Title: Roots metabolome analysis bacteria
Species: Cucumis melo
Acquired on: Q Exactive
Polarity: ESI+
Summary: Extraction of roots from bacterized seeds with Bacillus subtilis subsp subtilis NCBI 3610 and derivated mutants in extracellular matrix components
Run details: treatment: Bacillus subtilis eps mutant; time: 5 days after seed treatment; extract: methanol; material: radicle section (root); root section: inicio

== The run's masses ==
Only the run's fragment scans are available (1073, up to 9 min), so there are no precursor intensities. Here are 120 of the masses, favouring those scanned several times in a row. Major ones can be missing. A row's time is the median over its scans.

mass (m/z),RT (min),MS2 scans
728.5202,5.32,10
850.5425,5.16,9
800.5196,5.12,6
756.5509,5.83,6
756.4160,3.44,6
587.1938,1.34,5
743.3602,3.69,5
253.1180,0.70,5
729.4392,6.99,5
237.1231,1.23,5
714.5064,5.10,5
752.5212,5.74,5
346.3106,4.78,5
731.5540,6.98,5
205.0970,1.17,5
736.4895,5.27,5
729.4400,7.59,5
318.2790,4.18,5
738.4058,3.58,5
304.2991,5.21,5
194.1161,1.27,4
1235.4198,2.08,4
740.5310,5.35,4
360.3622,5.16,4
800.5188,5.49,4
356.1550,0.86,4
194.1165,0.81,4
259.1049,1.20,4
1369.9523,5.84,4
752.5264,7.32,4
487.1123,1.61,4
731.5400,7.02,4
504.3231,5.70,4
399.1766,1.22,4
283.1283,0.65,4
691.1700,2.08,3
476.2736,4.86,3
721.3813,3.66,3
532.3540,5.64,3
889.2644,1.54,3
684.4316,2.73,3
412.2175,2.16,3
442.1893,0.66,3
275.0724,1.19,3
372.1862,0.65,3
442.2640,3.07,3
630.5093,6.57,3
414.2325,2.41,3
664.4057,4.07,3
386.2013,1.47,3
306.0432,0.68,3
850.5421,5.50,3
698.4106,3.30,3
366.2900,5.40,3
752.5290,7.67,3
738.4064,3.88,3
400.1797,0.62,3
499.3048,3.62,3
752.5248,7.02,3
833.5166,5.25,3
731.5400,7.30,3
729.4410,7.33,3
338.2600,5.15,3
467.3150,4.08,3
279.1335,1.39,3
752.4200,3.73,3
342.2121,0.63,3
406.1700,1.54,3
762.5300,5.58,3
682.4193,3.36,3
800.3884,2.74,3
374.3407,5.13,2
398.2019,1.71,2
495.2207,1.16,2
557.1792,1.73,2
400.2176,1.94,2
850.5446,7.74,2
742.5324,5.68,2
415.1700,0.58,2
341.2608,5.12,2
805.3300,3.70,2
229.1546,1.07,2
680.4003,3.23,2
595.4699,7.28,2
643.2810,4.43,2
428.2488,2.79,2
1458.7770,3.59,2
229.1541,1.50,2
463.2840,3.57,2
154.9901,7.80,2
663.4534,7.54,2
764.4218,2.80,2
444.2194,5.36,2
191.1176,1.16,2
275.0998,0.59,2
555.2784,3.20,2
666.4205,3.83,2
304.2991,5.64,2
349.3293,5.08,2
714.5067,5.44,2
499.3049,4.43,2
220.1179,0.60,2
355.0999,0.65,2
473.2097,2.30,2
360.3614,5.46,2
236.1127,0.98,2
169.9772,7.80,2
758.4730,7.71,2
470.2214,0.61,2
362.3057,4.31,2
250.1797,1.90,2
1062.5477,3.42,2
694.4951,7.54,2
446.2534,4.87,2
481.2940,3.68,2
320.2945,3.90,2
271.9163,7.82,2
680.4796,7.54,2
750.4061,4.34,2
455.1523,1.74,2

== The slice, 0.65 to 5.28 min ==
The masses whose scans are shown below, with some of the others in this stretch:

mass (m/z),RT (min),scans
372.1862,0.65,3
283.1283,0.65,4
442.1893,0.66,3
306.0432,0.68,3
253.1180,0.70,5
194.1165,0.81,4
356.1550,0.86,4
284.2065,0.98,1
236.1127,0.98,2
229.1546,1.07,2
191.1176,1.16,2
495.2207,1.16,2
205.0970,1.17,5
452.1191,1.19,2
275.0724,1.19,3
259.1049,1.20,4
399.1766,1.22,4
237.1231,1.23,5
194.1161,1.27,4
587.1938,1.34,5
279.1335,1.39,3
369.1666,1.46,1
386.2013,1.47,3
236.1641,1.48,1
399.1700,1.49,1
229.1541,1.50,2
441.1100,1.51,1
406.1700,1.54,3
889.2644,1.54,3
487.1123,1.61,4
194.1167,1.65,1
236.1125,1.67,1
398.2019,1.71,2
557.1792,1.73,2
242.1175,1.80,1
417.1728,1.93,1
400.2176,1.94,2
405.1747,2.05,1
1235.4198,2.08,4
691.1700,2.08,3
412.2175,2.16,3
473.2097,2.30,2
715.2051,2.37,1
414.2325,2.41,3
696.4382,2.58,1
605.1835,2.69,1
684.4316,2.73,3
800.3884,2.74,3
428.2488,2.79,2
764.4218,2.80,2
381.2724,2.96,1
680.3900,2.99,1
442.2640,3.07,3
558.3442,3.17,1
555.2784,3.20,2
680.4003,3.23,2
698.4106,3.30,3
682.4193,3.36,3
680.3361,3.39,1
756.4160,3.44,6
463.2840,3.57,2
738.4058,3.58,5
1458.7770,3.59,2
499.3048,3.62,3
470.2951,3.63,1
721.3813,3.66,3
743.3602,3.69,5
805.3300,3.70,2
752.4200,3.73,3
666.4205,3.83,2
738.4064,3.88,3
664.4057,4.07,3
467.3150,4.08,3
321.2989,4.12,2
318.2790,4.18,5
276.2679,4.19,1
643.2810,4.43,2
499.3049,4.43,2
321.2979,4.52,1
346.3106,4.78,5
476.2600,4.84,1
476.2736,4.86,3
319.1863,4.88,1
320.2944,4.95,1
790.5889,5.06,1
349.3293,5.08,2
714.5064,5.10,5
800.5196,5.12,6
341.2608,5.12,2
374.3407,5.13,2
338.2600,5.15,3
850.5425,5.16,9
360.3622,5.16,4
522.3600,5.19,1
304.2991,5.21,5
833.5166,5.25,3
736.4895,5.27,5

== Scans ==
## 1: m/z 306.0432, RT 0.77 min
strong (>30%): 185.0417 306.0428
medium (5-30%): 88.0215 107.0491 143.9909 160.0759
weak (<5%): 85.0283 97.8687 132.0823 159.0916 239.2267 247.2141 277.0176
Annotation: [M+Na]+ of C9H17NO5S2, probably CN(C)C(=S)SC1OC(CO)C(O)C(O)C1O.
Peak assignments:
88.0215 = C3H6NS+
107.0491 = C7H7O+
143.9909 = C3H7NNaS2+
306.0428 = C9H17NNaO5S2+ (precursor)
Candidates for C9H17NO5S2 [M+Na]+, with the chance of each:
CN(C)C(=S)SC1OC(CO)C(O)C(O)C1O 0.75
none of these 0.25

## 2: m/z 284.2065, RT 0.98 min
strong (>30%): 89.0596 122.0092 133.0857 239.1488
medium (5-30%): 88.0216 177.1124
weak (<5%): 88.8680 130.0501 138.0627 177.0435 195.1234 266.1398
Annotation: C12H30NO6+; most likely C12H26O6 as [M+NH4]+. No structure assigned. A better scan would help confirm this.
Peak assignments:
89.0596 = C4H9O2+
133.0857 = C6H13O3+
195.1234 = C8H19O5+ loss of C4H11NO
239.1488 = C10H23O6+ loss of C2H7N
Candidates for C12H26O6 [M+NH4]+, with the chance of each:
3,6,9,12,15-Pentaoxaheptadecan-1-ol, CCOCCOCCOCCOCCOCCO 0.49
none of these 0.51

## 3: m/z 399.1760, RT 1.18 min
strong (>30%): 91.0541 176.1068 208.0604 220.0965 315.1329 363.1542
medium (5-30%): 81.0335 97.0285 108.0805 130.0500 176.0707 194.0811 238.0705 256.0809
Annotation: Likely metal adduct ion.

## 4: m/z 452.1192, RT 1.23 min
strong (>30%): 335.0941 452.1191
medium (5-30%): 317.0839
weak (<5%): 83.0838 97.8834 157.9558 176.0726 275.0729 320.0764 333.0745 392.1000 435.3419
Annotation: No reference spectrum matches. Ranked ion formulas (unconfirmed): C12H28N3O11P2+ 0.10.

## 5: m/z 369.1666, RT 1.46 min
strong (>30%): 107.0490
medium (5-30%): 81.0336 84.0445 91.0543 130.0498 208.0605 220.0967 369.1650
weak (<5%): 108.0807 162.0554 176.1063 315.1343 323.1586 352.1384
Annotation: C17H25N2O7+; most likely C17H24N2O7 as [M+H]+. No structure assigned.
Peak assignments:
81.0336 = C5H5O+
84.0445 = C4H6NO+
91.0543 = C7H7+
107.0490 = C7H7O+
130.0498 = C5H8NO3+
208.0605 = C10H10NO4+
220.0967 = C12H14NO3+
369.1650 = C17H25N2O7+ (precursor)

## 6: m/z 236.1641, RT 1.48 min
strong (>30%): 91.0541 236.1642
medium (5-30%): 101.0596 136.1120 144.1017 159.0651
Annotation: C14H22NO2+; most likely C14H22NO2 as [M]+. No structure assigned.
Peak assignments:
91.0541 = C7H7+
101.0596 = C5H9O2+
136.1120 = C9H14N+
144.1017 = C7H14NO2+ loss of C7H8
236.1642 = C14H22NO2+ (precursor)
Candidates for C14H22NO2 [M]+, with the chance of each:
C[N+](C)(CCCCC(=O)O)Cc1ccccc1 (in silico) 0.17
none of these 0.83

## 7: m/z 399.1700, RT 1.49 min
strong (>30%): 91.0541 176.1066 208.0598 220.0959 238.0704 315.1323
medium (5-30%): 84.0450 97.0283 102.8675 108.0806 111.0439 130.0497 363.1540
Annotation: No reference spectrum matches. No formula scored well. Low-mass fragments fit 130.0497 C5H8NO3+, 111.0439 C6H7O2+, 108.0806 C7H10N+, 97.0283 C5H5O2+, 91.0541 C7H7+, 84.0450 C4H6NO+.

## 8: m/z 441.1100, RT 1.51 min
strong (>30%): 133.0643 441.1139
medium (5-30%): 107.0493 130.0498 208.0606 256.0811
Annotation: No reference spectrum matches. Ranked ion formulas (unconfirmed): C13H21N4O13+ 0.33. Low-mass fragments fit 130.0498 C5H8NO3+, 107.0493 C7H7O+.

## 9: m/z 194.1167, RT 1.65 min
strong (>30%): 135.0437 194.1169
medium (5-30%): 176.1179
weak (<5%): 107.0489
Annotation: Composition C11H16NO2+; not identified further. A better scan would help confirm this.
Peak assignments:
107.0489 = C7H7O+ loss of C4H9NO
135.0437 = C8H7O2+ loss of C3H9N
194.1169 = C11H16NO2+ (precursor)

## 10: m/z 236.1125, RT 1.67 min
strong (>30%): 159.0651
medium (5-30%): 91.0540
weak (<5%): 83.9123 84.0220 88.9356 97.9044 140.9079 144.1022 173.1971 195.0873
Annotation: [M+NH4]+ of C9H14O6, probably triacetin, CC(=O)OCC(COC(C)=O)OC(C)=O.
Peak assignments:
91.0540 = C7H7+
159.0651 = C7H11O4+ loss of C2H7NO2
Candidates for C9H14O6 [M+NH4]+, with the chance of each:
triacetin, CC(=O)OCC(COC(C)=O)OC(C)=O 0.88
1,1-diacetyloxypropan-2-yl acetate, CC(=O)OC(C)C(OC(C)=O)OC(C)=O 0.04
none of these 0.08

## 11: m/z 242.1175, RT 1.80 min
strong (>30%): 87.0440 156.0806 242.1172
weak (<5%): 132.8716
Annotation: C15H16NO2+; most likely C15H16NO2 as [M]+. No structure assigned.
Peak assignments:
87.0440 = C4H7O2+
156.0806 = C11H10N+ loss of C4H6O2
242.1172 = C15H16NO2+ (precursor)
Candidates for C15H16NO2 [M]+, with the chance of each:
O=C(O)CCC[n+]1ccc(-c2ccccc2)cc1 (in silico) 0.22
none of these 0.78

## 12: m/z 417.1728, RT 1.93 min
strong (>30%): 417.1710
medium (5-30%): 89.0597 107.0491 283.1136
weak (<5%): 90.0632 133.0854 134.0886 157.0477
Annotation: [M+Na]+ of C17H30O10; a weak lead is 3-Hexenylvicianoside, CCC=CCCOC1OC(COC2OCC(O)C(O)C2O)C(O)C(O)C1O or something close to it. Another ion of the same compound would help confirm this.
Peak assignments:
89.0597 = C4H9O2+
107.0491 = C7H7O+
133.0854 = C6H13O3+
157.0477 = C5H10NaO4+
283.1136 = C12H20NaO6+
417.1710 = C17H30NaO10+ (precursor)

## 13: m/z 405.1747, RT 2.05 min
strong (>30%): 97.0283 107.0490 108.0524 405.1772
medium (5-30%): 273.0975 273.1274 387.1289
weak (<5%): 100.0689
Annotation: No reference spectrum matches. No formula scored well. Low-mass fragments fit 107.0490 C7H7O+, 97.0283 C5H5O2+.

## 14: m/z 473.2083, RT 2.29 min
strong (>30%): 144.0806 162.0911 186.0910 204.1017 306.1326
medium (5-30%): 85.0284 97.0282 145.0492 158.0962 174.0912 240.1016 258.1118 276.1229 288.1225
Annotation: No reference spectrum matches. No formula scored well. Low-mass fragments fit 158.0962 C11H12N+, 144.0806 C10H10N+, 85.0284 C4H5O2+.

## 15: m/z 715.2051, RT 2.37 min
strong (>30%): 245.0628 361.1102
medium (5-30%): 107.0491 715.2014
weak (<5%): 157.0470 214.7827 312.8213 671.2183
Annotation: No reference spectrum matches. Ranked ion formulas (unconfirmed): C29H40NaO19+ 0.55. Top candidate: [M+Na]+ of C29H40O19. Under C29H40NaO19+: fragments: 671.2183 C28H40NaO17+, 361.1102 C13H22NaO10+, 245.0628 C8H14NaO7+, 107.0491 C7H7O+.

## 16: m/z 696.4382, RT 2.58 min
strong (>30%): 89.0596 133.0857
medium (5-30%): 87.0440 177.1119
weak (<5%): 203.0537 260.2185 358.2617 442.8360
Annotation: [M+NH4]+ of C30H62O16, probably HO-PEG15-OH, OCCOCCOCCOCCOCCOCCOCCOCCOCCOCCOCCOCCOCCOCCOCCO.
Peak assignments:
87.0440 = C4H7O2+
89.0596 = C4H9O2+ (piece *CCOCCO)
133.0857 = C6H13O3+ (piece *CCOCCOCCO)
177.1119 = C8H17O4+ (piece *CCOCCOCCOCCO)
Candidates for C30H62O16 [M+NH4]+, with the chance of each:
HO-PEG15-OH, OCCOCCOCCOCCOCCOCCOCCOCCOCCOCCOCCOCCOCCOCCOCCO 0.89
none of these 0.11

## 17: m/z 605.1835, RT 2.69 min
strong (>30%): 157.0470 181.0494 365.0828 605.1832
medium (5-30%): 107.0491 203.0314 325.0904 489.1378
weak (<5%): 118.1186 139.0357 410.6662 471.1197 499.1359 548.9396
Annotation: Tentative composition C27H34NaO14+.
Peak assignments:
107.0491 = C7H7O+
157.0470 = C5H10NaO4+
181.0494 = C9H9O4+
203.0314 = C9H8NaO4+
365.0828 = C15H18NaO9+
605.1832 = C27H34NaO14+ (precursor)

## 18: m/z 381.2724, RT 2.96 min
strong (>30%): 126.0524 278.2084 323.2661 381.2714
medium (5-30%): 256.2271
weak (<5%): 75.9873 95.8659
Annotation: Tentative composition C19H38N2NaO4+. Class: Carboxylic acids and derivatives.
Peak assignments:
126.0524 = C4H9NNaO2+
256.2271 = C15H30NO2+
278.2084 = C15H29NNaO2+
323.2661 = C17H36N2NaO2+ loss of C2H2O2
381.2714 = C19H38N2NaO4+ (precursor)

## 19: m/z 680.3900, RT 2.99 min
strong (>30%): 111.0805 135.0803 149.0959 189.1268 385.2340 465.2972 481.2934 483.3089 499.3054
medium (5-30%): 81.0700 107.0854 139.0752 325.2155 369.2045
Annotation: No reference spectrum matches. Ranked ion formulas (unconfirmed): C36H59NO9P+ 0.16. Low-mass fragments fit 149.0959 C10H13O+, 135.0803 C9H11O+, 111.0805 C7H11O+, 107.0854 C8H11+, 81.0700 C6H9+.

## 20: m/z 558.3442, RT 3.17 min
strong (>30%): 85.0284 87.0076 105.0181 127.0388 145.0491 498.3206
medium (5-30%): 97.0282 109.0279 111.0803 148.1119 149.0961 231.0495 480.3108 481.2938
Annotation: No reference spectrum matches. Ranked ion formulas (unconfirmed): C32H48NO7+ 0.75. Top candidate: [M+H]+ of C32H47NO7. Under C32H48NO7+: fragments: 498.3206 C30H44NO5+, 481.2938 C30H41O5+, 480.3108 C30H42NO4+, 231.0495 C9H11O7+, 149.0961 C10H13O+, 148.1119 C10H14N+, 145.0491 C6H9O4+, 127.0388 C6H7O3+, 111.0803 C7H11O+, 109.0279 C6H5O2+, 105.0181 C3H5O4+, 97.0282 C5H5O2+, 87.0076 C3H3O3+, 85.0284 C4H5O2+.

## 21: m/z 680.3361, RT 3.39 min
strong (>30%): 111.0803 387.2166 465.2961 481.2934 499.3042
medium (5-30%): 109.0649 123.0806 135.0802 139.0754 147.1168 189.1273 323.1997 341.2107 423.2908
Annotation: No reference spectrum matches. No formula scored well. Low-mass fragments fit 147.1168 C11H15+, 123.0806 C8H11O+, 111.0803 C7H11O+, 109.0649 C7H9O+.

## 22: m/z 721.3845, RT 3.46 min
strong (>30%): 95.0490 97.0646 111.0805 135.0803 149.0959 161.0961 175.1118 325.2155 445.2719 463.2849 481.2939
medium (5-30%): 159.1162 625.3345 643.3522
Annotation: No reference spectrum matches. No formula scored well. Low-mass fragments fit 159.1162 C12H15+, 149.0959 C10H13O+, 135.0803 C9H11O+, 111.0805 C7H11O+, 97.0646 C6H9O+, 95.0490 C6H7O+.

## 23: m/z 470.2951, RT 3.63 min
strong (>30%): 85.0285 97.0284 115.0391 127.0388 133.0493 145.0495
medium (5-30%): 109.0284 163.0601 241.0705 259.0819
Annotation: C21H44NO10+; most likely C21H40O10 as [M+NH4]+. No structure assigned.
Peak assignments:
85.0285 = C4H5O2+
97.0284 = C5H5O2+
109.0284 = C6H5O2+
115.0391 = C5H7O3+
127.0388 = C6H7O3+
133.0493 = C5H9O4+
145.0495 = C6H9O4+
163.0601 = C6H11O5+
241.0705 = C11H13O6+

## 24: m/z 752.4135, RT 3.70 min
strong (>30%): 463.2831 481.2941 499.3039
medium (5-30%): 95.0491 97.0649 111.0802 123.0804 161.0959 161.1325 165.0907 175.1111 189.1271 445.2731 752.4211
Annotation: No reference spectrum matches. Ranked ion formulas (unconfirmed): C39H63NO11P+ 0.17. Low-mass fragments fit 161.1325 C12H17+, 123.0804 C8H11O+, 111.0802 C7H11O+, 97.0649 C6H9O+, 95.0491 C6H7O+.

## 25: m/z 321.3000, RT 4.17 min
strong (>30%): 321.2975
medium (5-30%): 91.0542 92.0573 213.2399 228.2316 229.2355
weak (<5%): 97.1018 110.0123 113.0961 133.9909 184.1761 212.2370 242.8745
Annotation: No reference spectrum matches. No formula scored well. Low-mass fragments fit 113.0961 C7H13O+, 91.0542 C7H7+.

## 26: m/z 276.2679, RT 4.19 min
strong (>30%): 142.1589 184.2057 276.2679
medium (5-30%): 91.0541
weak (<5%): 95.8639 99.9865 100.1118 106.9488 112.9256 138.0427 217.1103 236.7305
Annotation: [M]+ of C19H34N; best candidate, uncertain: Benzyl-tributylammonium, CCCC[N+](CCCC)(CCCC)Cc1ccccc1.
Peak assignments:
91.0541 = C7H7+
100.1118 = C6H14N+
142.1589 = C9H20N+
184.2057 = C12H26N+ loss of C7H8
276.2679 = C19H34N+ (precursor)
Candidates for C19H34N [M]+, with the chance of each:
Benzyl-tributylammonium, CCCC[N+](CCCC)(CCCC)Cc1ccccc1 0.59
none of these 0.41

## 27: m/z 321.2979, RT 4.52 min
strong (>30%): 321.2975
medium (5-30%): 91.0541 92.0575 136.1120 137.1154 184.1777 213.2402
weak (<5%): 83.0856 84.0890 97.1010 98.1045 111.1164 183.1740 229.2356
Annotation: Composition C21H38NO+; not identified further. The selected precursor is its M+1 isotope peak.

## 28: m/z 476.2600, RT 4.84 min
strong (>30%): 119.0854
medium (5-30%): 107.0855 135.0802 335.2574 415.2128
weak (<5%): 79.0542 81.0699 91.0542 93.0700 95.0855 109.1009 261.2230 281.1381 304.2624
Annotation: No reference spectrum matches. Ranked ion formulas (unconfirmed): C21H38N3O9+ 0.16. Low-mass fragments fit 135.0802 C9H11O+, 119.0854 C9H11+, 107.0855 C8H11+.

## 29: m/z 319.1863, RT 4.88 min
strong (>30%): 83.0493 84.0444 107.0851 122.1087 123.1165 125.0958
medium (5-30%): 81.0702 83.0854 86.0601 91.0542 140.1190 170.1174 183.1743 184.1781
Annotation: C14H27N2O6+; most likely C14H23NO6 as [M+NH4]+. No structure assigned. Another ion of the same compound would help confirm this.
Peak assignments:
81.0702 = C6H9+
83.0493 = C5H7O+
83.0854 = C6H11+
84.0444 = C4H6NO+
86.0601 = C4H8NO+
91.0542 = C7H7+
107.0851 = C8H11+
123.1165 = C9H15+
125.0958 = C8H13O+
170.1174 = C9H16NO2+
183.1743 = C12H23O+

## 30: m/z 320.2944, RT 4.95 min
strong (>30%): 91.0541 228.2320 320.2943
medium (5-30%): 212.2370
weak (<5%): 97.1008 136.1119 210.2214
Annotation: C21H38NO+; most likely C21H38NO as [M]+. No structure assigned. Class: Benzene and substituted derivatives.
Peak assignments:
91.0541 = C7H7+
212.2370 = C14H30N+
228.2320 = C14H30NO+ loss of C7H8
320.2943 = C21H38NO+ (precursor)

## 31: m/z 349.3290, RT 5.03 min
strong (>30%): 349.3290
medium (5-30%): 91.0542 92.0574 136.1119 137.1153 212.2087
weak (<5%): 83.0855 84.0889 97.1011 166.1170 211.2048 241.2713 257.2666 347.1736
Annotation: Tentative composition C23H42NO+. The selected precursor is its M+1 isotope peak.

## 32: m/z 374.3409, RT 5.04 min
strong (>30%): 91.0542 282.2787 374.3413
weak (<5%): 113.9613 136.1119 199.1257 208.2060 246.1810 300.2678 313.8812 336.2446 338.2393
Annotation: C25H44NO+; most likely C25H44NO as [M]+. No structure assigned. Class: Benzene and substituted derivatives.
Peak assignments:
91.0542 = C7H7+
136.1119 = C9H14N+
282.2787 = C18H36NO+ loss of C7H8
374.3413 = C25H44NO+ (precursor)
Candidates for C25H44NO [M]+, with the chance of each:
benzyl-hexadecanoyl-dimethylazanium, CCCCCCCCCCCCCCCC(=O)[N+](C)(C)Cc1ccccc1 0.49
CC(=O)CCCCCCCCCCCCCC[N+](C)(C)Cc1ccccc1 (in silico) 0.04
none of these 0.47

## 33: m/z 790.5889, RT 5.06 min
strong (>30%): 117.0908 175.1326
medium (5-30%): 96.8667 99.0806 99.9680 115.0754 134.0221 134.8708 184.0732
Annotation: [M+NH4]+ of C39H80O14, probably CC(O)COC(C)COC(C)COC(C)COC(C)COC(C)COC(C)COC(C)COC(C)COC(C)COC(C)COC(C)COC(C)CO.
Peak assignments:
99.0806 = C6H11O+
115.0754 = C6H11O2+
117.0908 = C6H13O2+
175.1326 = C9H19O3+
Candidates for C39H80O14 [M+NH4]+, with the chance of each:
CC(O)COC(C)COC(C)COC(C)COC(C)COC(C)COC(C)COC(C)COC(C)COC(C)COC(C)COC(C)COC(C)CO 0.72
none of these 0.28

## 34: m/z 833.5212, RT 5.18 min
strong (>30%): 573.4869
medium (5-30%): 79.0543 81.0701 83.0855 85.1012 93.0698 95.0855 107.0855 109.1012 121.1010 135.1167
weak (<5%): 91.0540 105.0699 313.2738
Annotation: A weak lead: PI 34:3, C43H77O13P, [M+H]+.
Peak assignments:
79.0543 = C6H7+
81.0701 = C6H9+
83.0855 = C6H11+
85.1012 = C6H13+
91.0540 = C7H7+
93.0698 = C7H9+
95.0855 = C7H11+
105.0699 = C8H9+
107.0855 = C8H11+
109.1012 = C8H13+
121.1010 = C9H13+
135.1167 = C10H15+
313.2738 = C19H37O3+
573.4869 = C37H65O4+

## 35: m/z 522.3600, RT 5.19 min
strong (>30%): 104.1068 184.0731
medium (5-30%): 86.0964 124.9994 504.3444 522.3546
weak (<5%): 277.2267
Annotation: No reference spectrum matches. No formula scored well. Low-mass fragments fit 104.1068 C5H14NO+, 86.0964 C5H12N+.

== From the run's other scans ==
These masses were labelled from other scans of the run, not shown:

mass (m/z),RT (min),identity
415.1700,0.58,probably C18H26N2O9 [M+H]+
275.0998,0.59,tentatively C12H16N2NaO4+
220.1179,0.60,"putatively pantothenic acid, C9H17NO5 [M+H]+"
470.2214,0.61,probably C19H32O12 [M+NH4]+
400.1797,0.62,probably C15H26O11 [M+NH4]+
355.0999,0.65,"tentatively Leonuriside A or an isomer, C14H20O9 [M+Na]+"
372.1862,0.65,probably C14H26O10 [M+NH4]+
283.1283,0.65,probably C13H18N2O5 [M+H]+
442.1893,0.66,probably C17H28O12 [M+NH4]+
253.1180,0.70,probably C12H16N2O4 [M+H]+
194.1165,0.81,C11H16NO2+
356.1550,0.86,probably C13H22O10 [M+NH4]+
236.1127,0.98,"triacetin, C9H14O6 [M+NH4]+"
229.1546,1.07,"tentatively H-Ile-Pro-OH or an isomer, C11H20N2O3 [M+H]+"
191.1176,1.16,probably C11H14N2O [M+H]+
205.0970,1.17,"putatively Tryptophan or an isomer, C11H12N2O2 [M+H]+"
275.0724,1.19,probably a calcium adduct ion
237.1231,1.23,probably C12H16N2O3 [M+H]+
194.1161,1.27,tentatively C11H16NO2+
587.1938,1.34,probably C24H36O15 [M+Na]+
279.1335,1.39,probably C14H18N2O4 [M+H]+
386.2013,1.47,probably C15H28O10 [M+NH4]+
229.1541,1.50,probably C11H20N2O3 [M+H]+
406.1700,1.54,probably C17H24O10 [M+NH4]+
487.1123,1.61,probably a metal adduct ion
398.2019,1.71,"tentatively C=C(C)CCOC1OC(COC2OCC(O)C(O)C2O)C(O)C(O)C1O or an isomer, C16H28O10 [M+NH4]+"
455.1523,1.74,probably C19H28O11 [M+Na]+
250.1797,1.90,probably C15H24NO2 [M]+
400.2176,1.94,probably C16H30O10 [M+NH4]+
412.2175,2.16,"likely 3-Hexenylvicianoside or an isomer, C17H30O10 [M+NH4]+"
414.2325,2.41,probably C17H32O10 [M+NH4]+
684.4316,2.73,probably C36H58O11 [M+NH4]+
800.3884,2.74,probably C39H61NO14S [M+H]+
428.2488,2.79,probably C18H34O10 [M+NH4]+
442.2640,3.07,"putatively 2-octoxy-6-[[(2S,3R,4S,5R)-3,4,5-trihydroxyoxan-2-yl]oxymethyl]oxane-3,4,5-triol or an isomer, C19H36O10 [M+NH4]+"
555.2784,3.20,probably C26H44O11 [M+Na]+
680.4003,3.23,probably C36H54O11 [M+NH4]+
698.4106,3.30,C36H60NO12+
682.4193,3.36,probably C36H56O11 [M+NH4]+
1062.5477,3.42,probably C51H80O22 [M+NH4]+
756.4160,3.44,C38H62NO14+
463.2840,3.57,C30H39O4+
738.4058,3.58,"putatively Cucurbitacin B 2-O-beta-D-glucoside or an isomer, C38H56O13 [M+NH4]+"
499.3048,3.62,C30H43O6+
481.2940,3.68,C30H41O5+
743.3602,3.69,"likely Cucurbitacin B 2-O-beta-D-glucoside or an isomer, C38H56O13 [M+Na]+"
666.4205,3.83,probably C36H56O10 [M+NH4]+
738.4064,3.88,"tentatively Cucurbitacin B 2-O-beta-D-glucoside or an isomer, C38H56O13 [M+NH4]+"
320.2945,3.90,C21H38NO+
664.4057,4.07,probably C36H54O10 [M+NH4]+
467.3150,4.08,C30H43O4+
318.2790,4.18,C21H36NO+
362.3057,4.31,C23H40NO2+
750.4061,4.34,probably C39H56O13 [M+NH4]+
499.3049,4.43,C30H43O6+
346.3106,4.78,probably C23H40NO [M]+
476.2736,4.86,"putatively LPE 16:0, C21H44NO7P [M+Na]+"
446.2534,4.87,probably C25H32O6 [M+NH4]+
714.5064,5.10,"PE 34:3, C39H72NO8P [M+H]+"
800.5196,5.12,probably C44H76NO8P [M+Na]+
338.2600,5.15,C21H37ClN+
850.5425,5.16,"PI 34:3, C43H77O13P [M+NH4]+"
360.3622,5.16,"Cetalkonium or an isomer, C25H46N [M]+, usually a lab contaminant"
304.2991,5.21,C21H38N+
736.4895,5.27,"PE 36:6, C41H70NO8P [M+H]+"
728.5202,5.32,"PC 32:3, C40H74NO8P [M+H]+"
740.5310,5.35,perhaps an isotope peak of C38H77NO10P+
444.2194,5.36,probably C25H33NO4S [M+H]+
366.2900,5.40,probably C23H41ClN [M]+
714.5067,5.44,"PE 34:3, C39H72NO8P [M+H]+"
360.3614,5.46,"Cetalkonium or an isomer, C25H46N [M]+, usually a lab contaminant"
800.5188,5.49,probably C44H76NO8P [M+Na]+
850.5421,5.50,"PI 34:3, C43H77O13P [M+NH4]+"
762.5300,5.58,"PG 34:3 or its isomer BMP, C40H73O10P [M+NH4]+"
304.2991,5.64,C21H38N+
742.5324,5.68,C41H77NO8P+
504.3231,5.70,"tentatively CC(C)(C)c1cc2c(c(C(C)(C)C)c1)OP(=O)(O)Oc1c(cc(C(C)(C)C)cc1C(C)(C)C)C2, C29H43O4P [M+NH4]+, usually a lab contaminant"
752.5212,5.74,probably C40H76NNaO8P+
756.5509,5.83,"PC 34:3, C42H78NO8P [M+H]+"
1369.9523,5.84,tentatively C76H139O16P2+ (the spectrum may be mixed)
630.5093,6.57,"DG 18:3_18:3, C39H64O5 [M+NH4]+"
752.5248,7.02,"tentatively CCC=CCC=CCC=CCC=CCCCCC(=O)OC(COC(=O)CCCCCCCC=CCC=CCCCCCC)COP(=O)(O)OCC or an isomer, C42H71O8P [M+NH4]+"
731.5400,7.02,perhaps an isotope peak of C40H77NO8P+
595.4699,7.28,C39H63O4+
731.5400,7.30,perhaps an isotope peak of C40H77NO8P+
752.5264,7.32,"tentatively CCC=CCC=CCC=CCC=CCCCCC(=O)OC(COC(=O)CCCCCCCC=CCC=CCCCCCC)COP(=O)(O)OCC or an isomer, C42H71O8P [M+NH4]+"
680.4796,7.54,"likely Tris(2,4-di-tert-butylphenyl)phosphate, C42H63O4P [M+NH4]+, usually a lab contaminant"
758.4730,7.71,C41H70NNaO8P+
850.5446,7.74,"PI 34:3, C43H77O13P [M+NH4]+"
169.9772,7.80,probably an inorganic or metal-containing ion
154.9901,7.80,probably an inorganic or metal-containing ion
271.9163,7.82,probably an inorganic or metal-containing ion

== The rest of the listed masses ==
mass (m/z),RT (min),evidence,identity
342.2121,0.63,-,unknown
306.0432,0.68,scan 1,"likely CN(C)C(=S)SC1OC(CO)C(O)C(O)C1O, C9H17NO5S2 [M+Na]+"
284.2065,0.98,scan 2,probably C12H26O6 [M+NH4]+
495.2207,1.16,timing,probably [2M+Na]+ of the molecule that gives 237.1231 (C12H16N2O3)
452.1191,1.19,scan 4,unknown
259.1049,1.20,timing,probably [M+Na]+ of the molecule that gives 237.1231 (C12H16N2O3)
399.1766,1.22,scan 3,probably a metal adduct ion
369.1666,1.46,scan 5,probably C17H24N2O7 [M+H]+
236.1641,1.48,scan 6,probably C14H22NO2 [M]+
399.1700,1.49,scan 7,unknown
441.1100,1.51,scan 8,unknown
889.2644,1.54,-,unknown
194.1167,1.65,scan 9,probably C11H16NO2+
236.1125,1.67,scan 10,"likely triacetin, C9H14O6 [M+NH4]+"
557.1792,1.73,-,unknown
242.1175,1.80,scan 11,probably C15H16NO2 [M]+
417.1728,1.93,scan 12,"tentatively 3-Hexenylvicianoside or an isomer, C17H30O10 [M+Na]+"
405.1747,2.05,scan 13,unknown
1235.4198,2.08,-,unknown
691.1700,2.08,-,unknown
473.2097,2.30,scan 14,unknown
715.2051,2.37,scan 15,unknown
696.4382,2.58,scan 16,"likely HO-PEG15-OH, C30H62O16 [M+NH4]+, usually a lab contaminant"
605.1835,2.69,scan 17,tentatively C27H34NaO14+
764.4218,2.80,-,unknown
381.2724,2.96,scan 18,tentatively C19H38N2NaO4+
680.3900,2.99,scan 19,unknown
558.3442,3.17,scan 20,unknown
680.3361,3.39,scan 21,unknown
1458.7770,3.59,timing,probably [2M+NH4]+ of the molecule that gives 738.4058 (putatively Cucurbitacin B 2-O-beta-D-glucoside or an isomer)
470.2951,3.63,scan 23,probably C21H40O10 [M+NH4]+
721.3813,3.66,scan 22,unknown
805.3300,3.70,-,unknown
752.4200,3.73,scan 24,unknown
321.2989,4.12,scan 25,unknown
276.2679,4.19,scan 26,"tentatively Benzyl-tributylammonium, C19H34N [M]+, usually a lab contaminant"
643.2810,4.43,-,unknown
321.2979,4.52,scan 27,perhaps an isotope peak of C21H38NO+
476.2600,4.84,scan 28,unknown
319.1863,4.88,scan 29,probably C14H23NO6 [M+NH4]+
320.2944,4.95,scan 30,probably C21H38NO [M]+
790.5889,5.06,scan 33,"likely CC(O)COC(C)COC(C)COC(C)COC(C)COC(C)COC(C)COC(C)COC(C)COC(C)COC(C)COC(C)COC(C)CO, C39H80O14 [M+NH4]+, usually a lab contaminant"
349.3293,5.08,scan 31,perhaps an isotope peak of C23H42NO+
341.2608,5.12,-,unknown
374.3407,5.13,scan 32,probably C25H44NO [M]+
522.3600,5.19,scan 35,unknown
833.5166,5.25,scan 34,"tentatively PI 34:3, C43H77O13P [M+H]+"
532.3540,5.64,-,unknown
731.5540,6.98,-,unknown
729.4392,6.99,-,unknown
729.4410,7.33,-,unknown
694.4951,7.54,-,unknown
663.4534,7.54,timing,"probably [M+H]+ of the molecule that gives 680.4796 (likely Tris(2,4-di-tert-butylphenyl)phosphate), usually a lab contaminant"
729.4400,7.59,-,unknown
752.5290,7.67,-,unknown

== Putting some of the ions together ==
- At 1.23 min, 3 masses probably come from one molecule, C12H16N2O3: 237.1231 [M+H]+, 259.1049 [M+Na]+ and 495.2207 [2M+Na]+.
- At 3.58 min, 2 masses probably come from one molecule, putatively Cucurbitacin B 2-O-beta-D-glucoside or an isomer (C38H56O13): 738.4058 [M+NH4]+ and 1458.7770 [2M+NH4]+.
- At 7.54 min, 2 masses probably come from one molecule, likely Tris(2,4-di-tert-butylphenyl)phosphate (C42H63O4P), usually a lab contaminant: 680.4796 [M+NH4]+ and 663.4534 [M+H]+.